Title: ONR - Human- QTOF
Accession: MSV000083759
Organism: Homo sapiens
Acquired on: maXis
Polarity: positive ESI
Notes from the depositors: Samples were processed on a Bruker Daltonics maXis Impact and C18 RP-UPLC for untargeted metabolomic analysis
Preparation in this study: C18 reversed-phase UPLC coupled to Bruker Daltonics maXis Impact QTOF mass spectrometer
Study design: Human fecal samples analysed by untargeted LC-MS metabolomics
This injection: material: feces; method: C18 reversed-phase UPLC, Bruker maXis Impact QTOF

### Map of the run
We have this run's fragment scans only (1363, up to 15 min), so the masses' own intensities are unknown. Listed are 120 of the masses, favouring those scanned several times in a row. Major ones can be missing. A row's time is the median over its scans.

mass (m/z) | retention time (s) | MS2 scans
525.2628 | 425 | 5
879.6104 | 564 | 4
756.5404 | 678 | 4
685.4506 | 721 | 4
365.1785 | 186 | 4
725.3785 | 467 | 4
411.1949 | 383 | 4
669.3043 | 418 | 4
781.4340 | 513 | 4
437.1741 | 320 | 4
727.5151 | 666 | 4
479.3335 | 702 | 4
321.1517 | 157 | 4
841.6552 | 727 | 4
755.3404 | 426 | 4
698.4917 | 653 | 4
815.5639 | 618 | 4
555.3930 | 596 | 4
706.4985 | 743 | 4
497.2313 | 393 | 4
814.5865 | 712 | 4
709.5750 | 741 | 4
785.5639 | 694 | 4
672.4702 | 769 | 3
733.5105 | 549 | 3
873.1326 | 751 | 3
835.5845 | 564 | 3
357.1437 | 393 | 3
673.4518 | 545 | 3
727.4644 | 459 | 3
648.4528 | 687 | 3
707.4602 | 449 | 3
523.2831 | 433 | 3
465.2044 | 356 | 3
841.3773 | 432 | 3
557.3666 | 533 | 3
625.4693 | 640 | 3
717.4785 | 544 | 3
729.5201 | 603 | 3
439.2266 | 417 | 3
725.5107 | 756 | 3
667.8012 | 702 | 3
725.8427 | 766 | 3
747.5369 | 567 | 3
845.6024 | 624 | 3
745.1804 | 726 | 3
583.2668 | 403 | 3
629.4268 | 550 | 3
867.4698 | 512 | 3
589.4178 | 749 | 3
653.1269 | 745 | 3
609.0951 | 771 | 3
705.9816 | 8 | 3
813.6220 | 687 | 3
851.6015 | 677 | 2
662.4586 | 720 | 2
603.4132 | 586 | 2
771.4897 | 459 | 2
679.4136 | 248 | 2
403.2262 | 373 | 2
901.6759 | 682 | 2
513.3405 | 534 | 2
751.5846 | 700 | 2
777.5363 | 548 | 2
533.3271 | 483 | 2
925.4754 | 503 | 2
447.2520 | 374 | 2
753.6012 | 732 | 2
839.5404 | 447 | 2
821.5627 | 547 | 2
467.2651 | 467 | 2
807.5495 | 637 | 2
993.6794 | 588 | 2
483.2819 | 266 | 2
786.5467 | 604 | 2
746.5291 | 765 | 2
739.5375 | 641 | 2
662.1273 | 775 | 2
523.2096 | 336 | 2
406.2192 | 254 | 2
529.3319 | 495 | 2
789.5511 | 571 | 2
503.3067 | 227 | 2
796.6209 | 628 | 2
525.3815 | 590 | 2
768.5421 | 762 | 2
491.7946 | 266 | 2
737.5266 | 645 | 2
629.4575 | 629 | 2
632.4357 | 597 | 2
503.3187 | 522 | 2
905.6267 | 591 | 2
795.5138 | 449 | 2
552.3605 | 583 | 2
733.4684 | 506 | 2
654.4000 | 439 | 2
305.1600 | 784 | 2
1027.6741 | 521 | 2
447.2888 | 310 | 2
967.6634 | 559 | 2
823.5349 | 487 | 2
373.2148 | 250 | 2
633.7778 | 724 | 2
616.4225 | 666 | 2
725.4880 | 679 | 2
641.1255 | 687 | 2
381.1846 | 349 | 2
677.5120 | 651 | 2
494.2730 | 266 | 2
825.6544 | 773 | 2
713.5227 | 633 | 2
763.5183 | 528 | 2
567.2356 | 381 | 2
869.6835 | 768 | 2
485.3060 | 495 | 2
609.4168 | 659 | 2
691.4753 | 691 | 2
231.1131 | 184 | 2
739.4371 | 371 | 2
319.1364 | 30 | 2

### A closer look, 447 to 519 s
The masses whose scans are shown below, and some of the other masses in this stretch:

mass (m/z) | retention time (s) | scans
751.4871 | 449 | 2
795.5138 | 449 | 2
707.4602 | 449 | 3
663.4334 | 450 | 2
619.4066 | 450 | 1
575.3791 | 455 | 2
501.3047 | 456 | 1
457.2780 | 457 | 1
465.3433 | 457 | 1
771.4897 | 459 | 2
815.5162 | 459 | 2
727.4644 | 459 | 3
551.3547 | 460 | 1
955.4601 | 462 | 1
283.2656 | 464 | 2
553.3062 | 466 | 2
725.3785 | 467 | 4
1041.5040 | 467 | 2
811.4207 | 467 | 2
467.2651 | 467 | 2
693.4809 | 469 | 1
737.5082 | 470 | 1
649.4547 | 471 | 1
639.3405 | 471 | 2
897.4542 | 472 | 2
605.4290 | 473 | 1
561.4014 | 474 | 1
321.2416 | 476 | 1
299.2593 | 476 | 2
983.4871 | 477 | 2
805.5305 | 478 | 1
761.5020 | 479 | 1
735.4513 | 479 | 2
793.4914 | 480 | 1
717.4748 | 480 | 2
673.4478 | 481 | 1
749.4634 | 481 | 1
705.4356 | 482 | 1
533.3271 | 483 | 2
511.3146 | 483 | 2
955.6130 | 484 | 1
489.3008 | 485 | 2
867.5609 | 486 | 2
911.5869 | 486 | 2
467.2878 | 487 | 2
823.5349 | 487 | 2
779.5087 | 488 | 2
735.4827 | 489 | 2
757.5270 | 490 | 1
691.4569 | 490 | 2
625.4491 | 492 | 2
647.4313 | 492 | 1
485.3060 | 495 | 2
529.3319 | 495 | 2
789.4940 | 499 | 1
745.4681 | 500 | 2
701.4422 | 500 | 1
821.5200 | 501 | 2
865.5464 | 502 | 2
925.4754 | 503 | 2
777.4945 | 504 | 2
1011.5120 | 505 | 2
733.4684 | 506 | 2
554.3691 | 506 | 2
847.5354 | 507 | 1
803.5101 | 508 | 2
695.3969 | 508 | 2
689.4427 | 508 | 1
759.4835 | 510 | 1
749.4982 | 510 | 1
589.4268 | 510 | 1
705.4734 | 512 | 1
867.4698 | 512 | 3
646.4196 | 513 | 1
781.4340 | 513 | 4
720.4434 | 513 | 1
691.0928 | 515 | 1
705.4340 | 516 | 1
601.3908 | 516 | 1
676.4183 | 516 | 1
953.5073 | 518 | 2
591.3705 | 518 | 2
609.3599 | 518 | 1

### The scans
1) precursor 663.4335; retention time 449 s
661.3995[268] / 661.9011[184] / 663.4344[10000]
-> Ion formula probably C32H64NaO12+. This ion alone may not settle the call.

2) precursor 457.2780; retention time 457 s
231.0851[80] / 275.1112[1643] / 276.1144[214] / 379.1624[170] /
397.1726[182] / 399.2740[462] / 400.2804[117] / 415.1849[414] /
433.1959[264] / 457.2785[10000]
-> [M+Na]+ of C22H42O8; a weak lead is CCCCCCCCCCCC(=O)OCCOCCOCCOCCOCC(=O)O or something close to it. Likely class: Carboxylic acids and derivatives.

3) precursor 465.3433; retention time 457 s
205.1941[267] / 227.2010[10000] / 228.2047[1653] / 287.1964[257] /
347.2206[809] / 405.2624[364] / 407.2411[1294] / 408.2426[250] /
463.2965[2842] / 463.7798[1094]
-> Likely CCCCCCCCCCCC(=O)OCCOCCOCCOCCOCCOCCO or a close isomer (C24H48O8, [M+H]+). Likely class: Fatty Acyls.
Peak assignments:
  227.2010 C14H27O2+

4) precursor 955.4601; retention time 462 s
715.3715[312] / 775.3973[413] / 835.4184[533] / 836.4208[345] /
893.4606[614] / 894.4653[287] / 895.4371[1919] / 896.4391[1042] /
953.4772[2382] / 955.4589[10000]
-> Precursor loses C2H4O2 to 895.4371, C6H12O6 to 775.3973. No formula scored well. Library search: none.

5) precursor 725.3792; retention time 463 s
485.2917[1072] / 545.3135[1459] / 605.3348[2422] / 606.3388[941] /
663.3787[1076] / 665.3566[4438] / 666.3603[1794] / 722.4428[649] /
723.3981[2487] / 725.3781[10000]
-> Precursor loses C2H4O2 to 665.3566, C6H12O6 to 545.3135. No formula scored well. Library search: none.

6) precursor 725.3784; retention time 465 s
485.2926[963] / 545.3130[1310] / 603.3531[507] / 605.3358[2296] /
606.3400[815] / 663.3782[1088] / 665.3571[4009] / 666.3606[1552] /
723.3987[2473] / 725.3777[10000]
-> Precursor loses C2H4O2 to 665.3571, C6H12O6 to 545.3130. No formula scored well. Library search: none.

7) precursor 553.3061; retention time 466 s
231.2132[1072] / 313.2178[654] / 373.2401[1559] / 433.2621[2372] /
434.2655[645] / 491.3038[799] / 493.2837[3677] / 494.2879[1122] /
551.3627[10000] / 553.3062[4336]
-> Precursor loses C2H4O2 to 493.2837, C6H12O6 to 373.2401. No formula scored well. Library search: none.

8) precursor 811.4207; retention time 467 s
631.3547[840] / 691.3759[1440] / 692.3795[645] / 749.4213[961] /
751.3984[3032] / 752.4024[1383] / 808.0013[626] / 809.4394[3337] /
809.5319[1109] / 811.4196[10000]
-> Precursor loses C2H4O2 to 751.3984, C6H12O6 to 631.3547. No formula scored well. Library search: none.

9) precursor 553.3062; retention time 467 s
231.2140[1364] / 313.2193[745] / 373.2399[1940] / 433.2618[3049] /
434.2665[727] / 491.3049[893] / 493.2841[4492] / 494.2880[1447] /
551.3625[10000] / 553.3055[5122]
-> Precursor loses C2H4O2 to 493.2841, C6H12O6 to 373.2399. No formula scored well. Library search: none.

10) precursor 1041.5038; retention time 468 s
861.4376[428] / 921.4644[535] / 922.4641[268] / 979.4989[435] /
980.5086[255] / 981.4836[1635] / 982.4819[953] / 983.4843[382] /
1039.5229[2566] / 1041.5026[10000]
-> Precursor loses C2H4O2 to 981.4836, C6H12O6 to 861.4376. No formula scored well. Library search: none.

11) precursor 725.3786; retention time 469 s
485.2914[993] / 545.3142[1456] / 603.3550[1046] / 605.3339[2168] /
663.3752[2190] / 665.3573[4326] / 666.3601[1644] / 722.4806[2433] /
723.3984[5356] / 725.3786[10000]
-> Precursor loses C2H4O2 to 665.3573, C6H12O6 to 545.3142. No formula scored well. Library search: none.

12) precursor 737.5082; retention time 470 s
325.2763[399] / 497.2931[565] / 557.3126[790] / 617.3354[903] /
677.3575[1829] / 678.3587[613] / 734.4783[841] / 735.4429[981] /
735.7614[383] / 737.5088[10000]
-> No formula scored well. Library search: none.

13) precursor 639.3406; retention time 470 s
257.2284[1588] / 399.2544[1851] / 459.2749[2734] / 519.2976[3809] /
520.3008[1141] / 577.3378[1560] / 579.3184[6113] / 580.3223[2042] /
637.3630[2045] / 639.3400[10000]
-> Precursor loses C2H4O2 to 579.3184, C6H12O6 to 459.2749. No formula scored well. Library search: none.

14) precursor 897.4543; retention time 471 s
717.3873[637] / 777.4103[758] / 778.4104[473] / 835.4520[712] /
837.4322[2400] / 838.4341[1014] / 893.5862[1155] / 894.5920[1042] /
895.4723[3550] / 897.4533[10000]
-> Precursor loses C2H4O2 to 837.4322, C6H12O6 to 717.3873. No formula scored well. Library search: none.

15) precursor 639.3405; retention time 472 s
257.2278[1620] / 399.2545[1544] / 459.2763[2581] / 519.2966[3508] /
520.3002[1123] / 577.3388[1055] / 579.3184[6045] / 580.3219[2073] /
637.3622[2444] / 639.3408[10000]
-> Precursor loses C2H4O2 to 579.3184, C6H12O6 to 459.2763. No formula scored well. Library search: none.

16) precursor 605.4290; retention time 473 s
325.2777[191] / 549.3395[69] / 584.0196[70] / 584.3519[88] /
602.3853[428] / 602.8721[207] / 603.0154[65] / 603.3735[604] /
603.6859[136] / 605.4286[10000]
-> No formula scored well. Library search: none.

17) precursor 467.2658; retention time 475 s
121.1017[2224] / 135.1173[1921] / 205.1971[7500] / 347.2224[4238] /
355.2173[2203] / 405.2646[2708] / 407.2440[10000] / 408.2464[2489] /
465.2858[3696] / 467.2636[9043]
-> Ion formula probably C23H40NaO8+. A better scan would help confirm this.
Peak assignments:
  467.2636 C23H40NaO8+ (precursor)
  407.2440 C23H35O6+
  347.2224 C21H31O4+
  135.1173 C10H15+
  121.1017 C9H13+

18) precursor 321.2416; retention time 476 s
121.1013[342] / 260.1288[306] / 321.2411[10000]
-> [M+Na]+ of C18H34O3; best candidate, uncertain: 10-Oxooctadecanoic acid, CCCCCCCCC(=O)CCCCCCCCC(=O)O. Likely class: Fatty Acyls. This ion alone may not settle the call.
Peak assignments:
  321.2411 C18H34NaO3+ (precursor)
  121.1013 C9H13+

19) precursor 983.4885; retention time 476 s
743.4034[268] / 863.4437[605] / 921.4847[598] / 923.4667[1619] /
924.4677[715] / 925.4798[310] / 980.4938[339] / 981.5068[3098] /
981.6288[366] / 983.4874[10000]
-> Ion formula probably C47H76NaO20+. A better scan would help confirm this.
Peak assignments:
  983.4874 C47H76NaO20+ (precursor)
  921.4847 C46H74NaO17+ loss of CH2O3

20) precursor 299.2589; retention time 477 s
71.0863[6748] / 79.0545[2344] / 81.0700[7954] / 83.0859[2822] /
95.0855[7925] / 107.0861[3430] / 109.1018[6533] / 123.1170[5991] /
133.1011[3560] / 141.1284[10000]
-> Appears at about the same time as scan 18, and together they fit one molecule, C18H34O3, as [M+Na]+ there and [M+H]+ here. [M+H]+ of C18H34O3; best candidate, uncertain: 10-Oxooctadecanoic acid, CCCCCCCCC(=O)CCCCCCCCC(=O)O. Likely class: Fatty Acyls.
Peak assignments:
  141.1284 C9H17O+
  133.1011 C10H13+
  123.1170 C9H15+
  109.1018 C8H13+
  107.0861 C8H11+
  95.0855 C7H11+
  83.0859 C6H11+
  81.0700 C6H9+
  79.0545 C6H7+
  71.0863 C5H11+
Possible structures for C18H34O3 [M+H]+ (probability):
  10-Oxooctadecanoic acid, CCCCCCCCC(=O)CCCCCCCCC(=O)O, p=65%
  none of these, p=35%

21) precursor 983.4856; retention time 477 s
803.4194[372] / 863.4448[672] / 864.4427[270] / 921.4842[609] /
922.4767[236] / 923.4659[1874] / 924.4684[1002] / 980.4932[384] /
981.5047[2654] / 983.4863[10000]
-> Ion formula probably C47H76NaO20+.
Peak assignments:
  983.4863 C47H76NaO20+ (precursor)
  921.4842 C46H74NaO17+ loss of CH2O3
  864.4427 C43H69NaO16+•
  803.4194 C41H64NaO14+

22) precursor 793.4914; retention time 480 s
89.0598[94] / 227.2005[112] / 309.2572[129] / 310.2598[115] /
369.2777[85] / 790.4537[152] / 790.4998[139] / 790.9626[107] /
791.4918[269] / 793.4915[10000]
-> By mass alone: 89.0598 C4H9O2+. No formula scored well. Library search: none.

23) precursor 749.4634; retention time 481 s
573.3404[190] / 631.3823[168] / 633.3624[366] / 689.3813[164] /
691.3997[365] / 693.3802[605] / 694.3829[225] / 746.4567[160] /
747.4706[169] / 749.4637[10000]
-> No formula scored well. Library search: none.

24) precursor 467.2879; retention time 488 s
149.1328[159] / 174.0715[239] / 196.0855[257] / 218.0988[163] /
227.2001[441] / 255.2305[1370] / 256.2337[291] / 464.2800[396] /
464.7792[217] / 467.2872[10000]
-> By mass alone: 149.1328 C11H17+. No formula scored well. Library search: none.

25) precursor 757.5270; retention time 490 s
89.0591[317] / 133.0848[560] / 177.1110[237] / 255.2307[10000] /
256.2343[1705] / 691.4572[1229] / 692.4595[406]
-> Likely CCCCCCCCCCCCCC(=O)OCCOCCOCCOCCOCCOCCOCCOCCOCCOCCOCCOCCO or a close isomer (C38H76O14, [M+H]+).
Peak assignments:
  691.4572 C36H67O12+
  255.2307 C16H31O2+
  133.0848 C6H13O3+

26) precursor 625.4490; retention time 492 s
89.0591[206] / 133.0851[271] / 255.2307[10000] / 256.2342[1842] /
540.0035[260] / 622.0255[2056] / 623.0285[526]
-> Candidate ion formulas, none certain: C39H61O6+, score 0.08. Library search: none.

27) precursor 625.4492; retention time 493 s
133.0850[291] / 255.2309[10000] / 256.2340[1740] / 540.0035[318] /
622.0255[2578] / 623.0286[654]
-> Candidate ion formulas, none certain: C39H61O6+, score 0.09. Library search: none.

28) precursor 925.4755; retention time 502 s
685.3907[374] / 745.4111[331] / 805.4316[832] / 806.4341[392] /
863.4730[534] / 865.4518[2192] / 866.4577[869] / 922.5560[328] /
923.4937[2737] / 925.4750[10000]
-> Precursor loses C2H4O2 to 865.4518, C6H12O6 to 745.4111. No formula scored well. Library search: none.

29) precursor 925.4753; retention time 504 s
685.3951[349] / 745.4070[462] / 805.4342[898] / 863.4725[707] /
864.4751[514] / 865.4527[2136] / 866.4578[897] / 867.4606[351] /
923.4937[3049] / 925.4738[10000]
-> Precursor loses C2H4O2 to 865.4527, C6H12O6 to 745.4070. No formula scored well. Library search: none.

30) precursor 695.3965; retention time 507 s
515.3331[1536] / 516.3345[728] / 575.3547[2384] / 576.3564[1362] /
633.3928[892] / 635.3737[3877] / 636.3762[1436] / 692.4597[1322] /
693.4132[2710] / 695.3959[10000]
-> Precursor loses C2H4O2 to 635.3737, C6H12O6 to 515.3331. No formula scored well. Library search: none.

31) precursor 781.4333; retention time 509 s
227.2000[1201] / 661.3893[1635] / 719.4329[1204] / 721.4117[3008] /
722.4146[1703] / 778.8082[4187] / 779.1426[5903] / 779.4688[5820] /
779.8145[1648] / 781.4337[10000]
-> Precursor loses C2H4O2 to 721.4117. No formula scored well. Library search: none.

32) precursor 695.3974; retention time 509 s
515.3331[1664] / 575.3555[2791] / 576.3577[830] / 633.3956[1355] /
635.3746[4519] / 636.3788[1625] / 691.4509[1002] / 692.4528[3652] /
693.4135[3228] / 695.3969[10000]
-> Precursor loses C2H4O2 to 635.3746, C6H12O6 to 515.3331. No formula scored well. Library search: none.

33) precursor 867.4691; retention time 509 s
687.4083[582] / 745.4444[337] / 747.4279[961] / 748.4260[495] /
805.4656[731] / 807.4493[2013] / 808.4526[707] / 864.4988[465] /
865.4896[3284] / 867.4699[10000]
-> Ion formula probably C43H72NaO16+.
Peak assignments:
  867.4699 C43H72NaO16+ (precursor)
  807.4493 C41H68NaO14+ loss of C2H4O2
  805.4656 C42H70NaO13+ loss of CH2O3
  745.4444 C40H66NaO11+
  687.4083 C37H60NaO10+

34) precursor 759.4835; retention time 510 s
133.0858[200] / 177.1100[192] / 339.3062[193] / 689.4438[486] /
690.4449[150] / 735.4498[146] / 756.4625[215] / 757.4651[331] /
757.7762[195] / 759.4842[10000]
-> No formula scored well. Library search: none.

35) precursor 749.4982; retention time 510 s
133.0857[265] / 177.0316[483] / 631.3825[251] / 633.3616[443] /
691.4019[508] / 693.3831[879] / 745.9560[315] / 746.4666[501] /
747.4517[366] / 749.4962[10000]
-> No formula scored well. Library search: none.

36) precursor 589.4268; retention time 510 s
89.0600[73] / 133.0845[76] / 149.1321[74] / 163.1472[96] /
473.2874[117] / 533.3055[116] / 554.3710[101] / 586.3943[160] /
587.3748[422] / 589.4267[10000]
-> By mass alone: 149.1321 C11H17+, 89.0600 C4H9O2+. No formula scored well. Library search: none.

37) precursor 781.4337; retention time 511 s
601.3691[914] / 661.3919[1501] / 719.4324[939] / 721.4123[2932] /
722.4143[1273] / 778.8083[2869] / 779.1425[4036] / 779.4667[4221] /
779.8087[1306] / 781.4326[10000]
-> Precursor loses C2H4O2 to 721.4123, C6H12O6 to 601.3691. No formula scored well. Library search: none.

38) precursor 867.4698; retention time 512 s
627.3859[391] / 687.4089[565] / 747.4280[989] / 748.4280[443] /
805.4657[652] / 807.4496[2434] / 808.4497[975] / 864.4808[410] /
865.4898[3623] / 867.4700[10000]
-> Ion formula probably C43H72NaO16+.
Peak assignments:
  867.4700 C43H72NaO16+ (precursor)
  807.4496 C41H68NaO14+ loss of C2H4O2
  805.4657 C42H70NaO13+ loss of CH2O3
  748.4280 C37H64O15+•
  687.4089 C37H60NaO10+
  627.3859 C35H56NaO8+

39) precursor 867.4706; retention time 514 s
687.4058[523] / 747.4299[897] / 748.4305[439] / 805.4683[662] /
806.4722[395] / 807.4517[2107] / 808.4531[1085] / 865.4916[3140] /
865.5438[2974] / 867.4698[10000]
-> Ion formula probably C43H72NaO16+.

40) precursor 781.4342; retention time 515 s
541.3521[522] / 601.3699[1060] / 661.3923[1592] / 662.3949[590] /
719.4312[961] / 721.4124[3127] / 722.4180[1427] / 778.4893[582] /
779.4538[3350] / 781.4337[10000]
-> Precursor loses C2H4O2 to 721.4124, C6H12O6 to 601.3699. No formula scored well. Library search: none.

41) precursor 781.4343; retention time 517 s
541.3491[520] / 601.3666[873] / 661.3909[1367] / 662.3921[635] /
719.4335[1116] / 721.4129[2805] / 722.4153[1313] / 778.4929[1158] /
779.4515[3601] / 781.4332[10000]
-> Precursor loses C2H4O2 to 721.4129, C6H12O6 to 601.3666. No formula scored well. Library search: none.

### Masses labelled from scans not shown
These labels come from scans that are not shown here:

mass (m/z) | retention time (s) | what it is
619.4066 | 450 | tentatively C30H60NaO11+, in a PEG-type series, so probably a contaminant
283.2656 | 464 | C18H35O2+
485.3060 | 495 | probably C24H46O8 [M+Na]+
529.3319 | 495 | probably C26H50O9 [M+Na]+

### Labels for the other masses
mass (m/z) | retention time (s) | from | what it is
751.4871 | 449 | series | likely an ethoxylated polymer, one of a series 44.026 Da apart in neutral mass
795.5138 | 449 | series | likely an ethoxylated polymer, one of a series 44.026 Da apart in neutral mass
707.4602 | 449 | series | likely an ethoxylated polymer, one of a series 44.026 Da apart in neutral mass
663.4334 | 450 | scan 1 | tentatively C32H64NaO12+, in a PEG-type series, so probably a contaminant
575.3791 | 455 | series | likely an ethoxylated polymer, one of a series 44.026 Da apart in neutral mass
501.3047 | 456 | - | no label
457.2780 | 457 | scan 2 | tentatively CCCCCCCCCCCC(=O)OCCOCCOCCOCCOCC(=O)O or an isomer, C22H42O8 [M+Na]+, usually a lab contaminant
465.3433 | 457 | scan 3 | likely CCCCCCCCCCCC(=O)OCCOCCOCCOCCOCCOCCO or an isomer, C24H48O8 [M+H]+, usually a lab contaminant
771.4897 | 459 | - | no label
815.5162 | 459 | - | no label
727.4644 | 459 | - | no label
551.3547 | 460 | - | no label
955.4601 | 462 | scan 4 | no label
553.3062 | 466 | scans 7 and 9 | no label
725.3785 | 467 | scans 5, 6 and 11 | no label
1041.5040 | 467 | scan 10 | no label
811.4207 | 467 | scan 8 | no label
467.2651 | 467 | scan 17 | tentatively C23H40NaO8+
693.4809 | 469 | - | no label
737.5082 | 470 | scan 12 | no label
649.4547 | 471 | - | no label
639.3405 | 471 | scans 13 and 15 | no label
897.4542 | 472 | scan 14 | no label
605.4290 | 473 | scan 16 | no label
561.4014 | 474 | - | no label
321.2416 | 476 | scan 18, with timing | probably [M+Na]+ of the molecule that gives 299.2593 (tentatively 10-Oxooctadecanoic acid)
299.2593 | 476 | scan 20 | tentatively 10-Oxooctadecanoic acid, C18H34O3 [M+H]+
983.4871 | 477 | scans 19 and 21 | tentatively C47H76NaO20+
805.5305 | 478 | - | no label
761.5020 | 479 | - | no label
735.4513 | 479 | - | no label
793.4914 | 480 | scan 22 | no label
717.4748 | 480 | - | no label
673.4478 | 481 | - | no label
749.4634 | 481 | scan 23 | no label
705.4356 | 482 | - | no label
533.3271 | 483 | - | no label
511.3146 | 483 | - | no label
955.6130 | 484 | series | likely an ethoxylated polymer, one of a series 44.026 Da apart in neutral mass
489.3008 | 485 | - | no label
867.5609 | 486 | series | likely an ethoxylated polymer, one of a series 44.026 Da apart in neutral mass
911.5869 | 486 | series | likely an ethoxylated polymer, one of a series 44.026 Da apart in neutral mass
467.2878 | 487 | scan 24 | no label
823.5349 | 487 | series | likely an ethoxylated polymer, one of a series 44.026 Da apart in neutral mass
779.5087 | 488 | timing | probably [M+Na]+ of the molecule that gives 757.5270 (C38H76O14), usually a lab contaminant
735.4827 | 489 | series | likely an ethoxylated polymer, one of a series 44.026 Da apart in neutral mass
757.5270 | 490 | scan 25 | likely CCCCCCCCCCCCCC(=O)OCCOCCOCCOCCOCCOCCOCCOCCOCCOCCOCCOCCO or an isomer, C38H76O14 [M+H]+, usually a lab contaminant
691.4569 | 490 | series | likely an ethoxylated polymer, one of a series 44.026 Da apart in neutral mass
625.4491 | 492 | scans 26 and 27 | no label
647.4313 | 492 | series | likely an ethoxylated polymer, one of a series 44.026 Da apart in neutral mass
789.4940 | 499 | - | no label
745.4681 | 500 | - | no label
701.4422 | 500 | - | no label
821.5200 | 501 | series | likely an ethoxylated polymer, one of a series 44.026 Da apart in neutral mass
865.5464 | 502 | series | likely an ethoxylated polymer, one of a series 44.026 Da apart in neutral mass
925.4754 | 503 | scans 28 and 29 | no label
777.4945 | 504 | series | likely an ethoxylated polymer, one of a series 44.026 Da apart in neutral mass
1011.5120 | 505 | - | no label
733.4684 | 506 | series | likely an ethoxylated polymer, one of a series 44.026 Da apart in neutral mass
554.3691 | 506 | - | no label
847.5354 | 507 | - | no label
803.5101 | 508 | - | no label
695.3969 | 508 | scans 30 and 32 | no label
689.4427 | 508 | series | likely an ethoxylated polymer, one of a series 44.026 Da apart in neutral mass
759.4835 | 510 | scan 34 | no label
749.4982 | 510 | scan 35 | no label
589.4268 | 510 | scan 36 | no label
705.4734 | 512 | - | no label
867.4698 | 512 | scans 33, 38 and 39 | tentatively C43H72NaO16+
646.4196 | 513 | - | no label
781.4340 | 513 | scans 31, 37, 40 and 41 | no label
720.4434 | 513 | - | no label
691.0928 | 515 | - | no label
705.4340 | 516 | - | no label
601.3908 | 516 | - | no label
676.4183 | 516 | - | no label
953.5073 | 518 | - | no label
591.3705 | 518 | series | likely an ethoxylated polymer, one of a series 44.026 Da apart in neutral mass
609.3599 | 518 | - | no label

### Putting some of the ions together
- At 476 s, 2 masses probably come from one molecule, tentatively 10-Oxooctadecanoic acid (C18H34O3): 299.2593 [M+H]+ and 321.2416 [M+Na]+.
- At 490 s, 2 masses probably come from one molecule, likely CCCCCCCCCCCCCC(=O)OCCOCCOCCOCCOCCOCCOCCOCCOCCOCCOCCOCCO or an isomer (C38H76O14), usually a lab contaminant: 757.5270 [M+H]+ and 779.5087 [M+Na]+.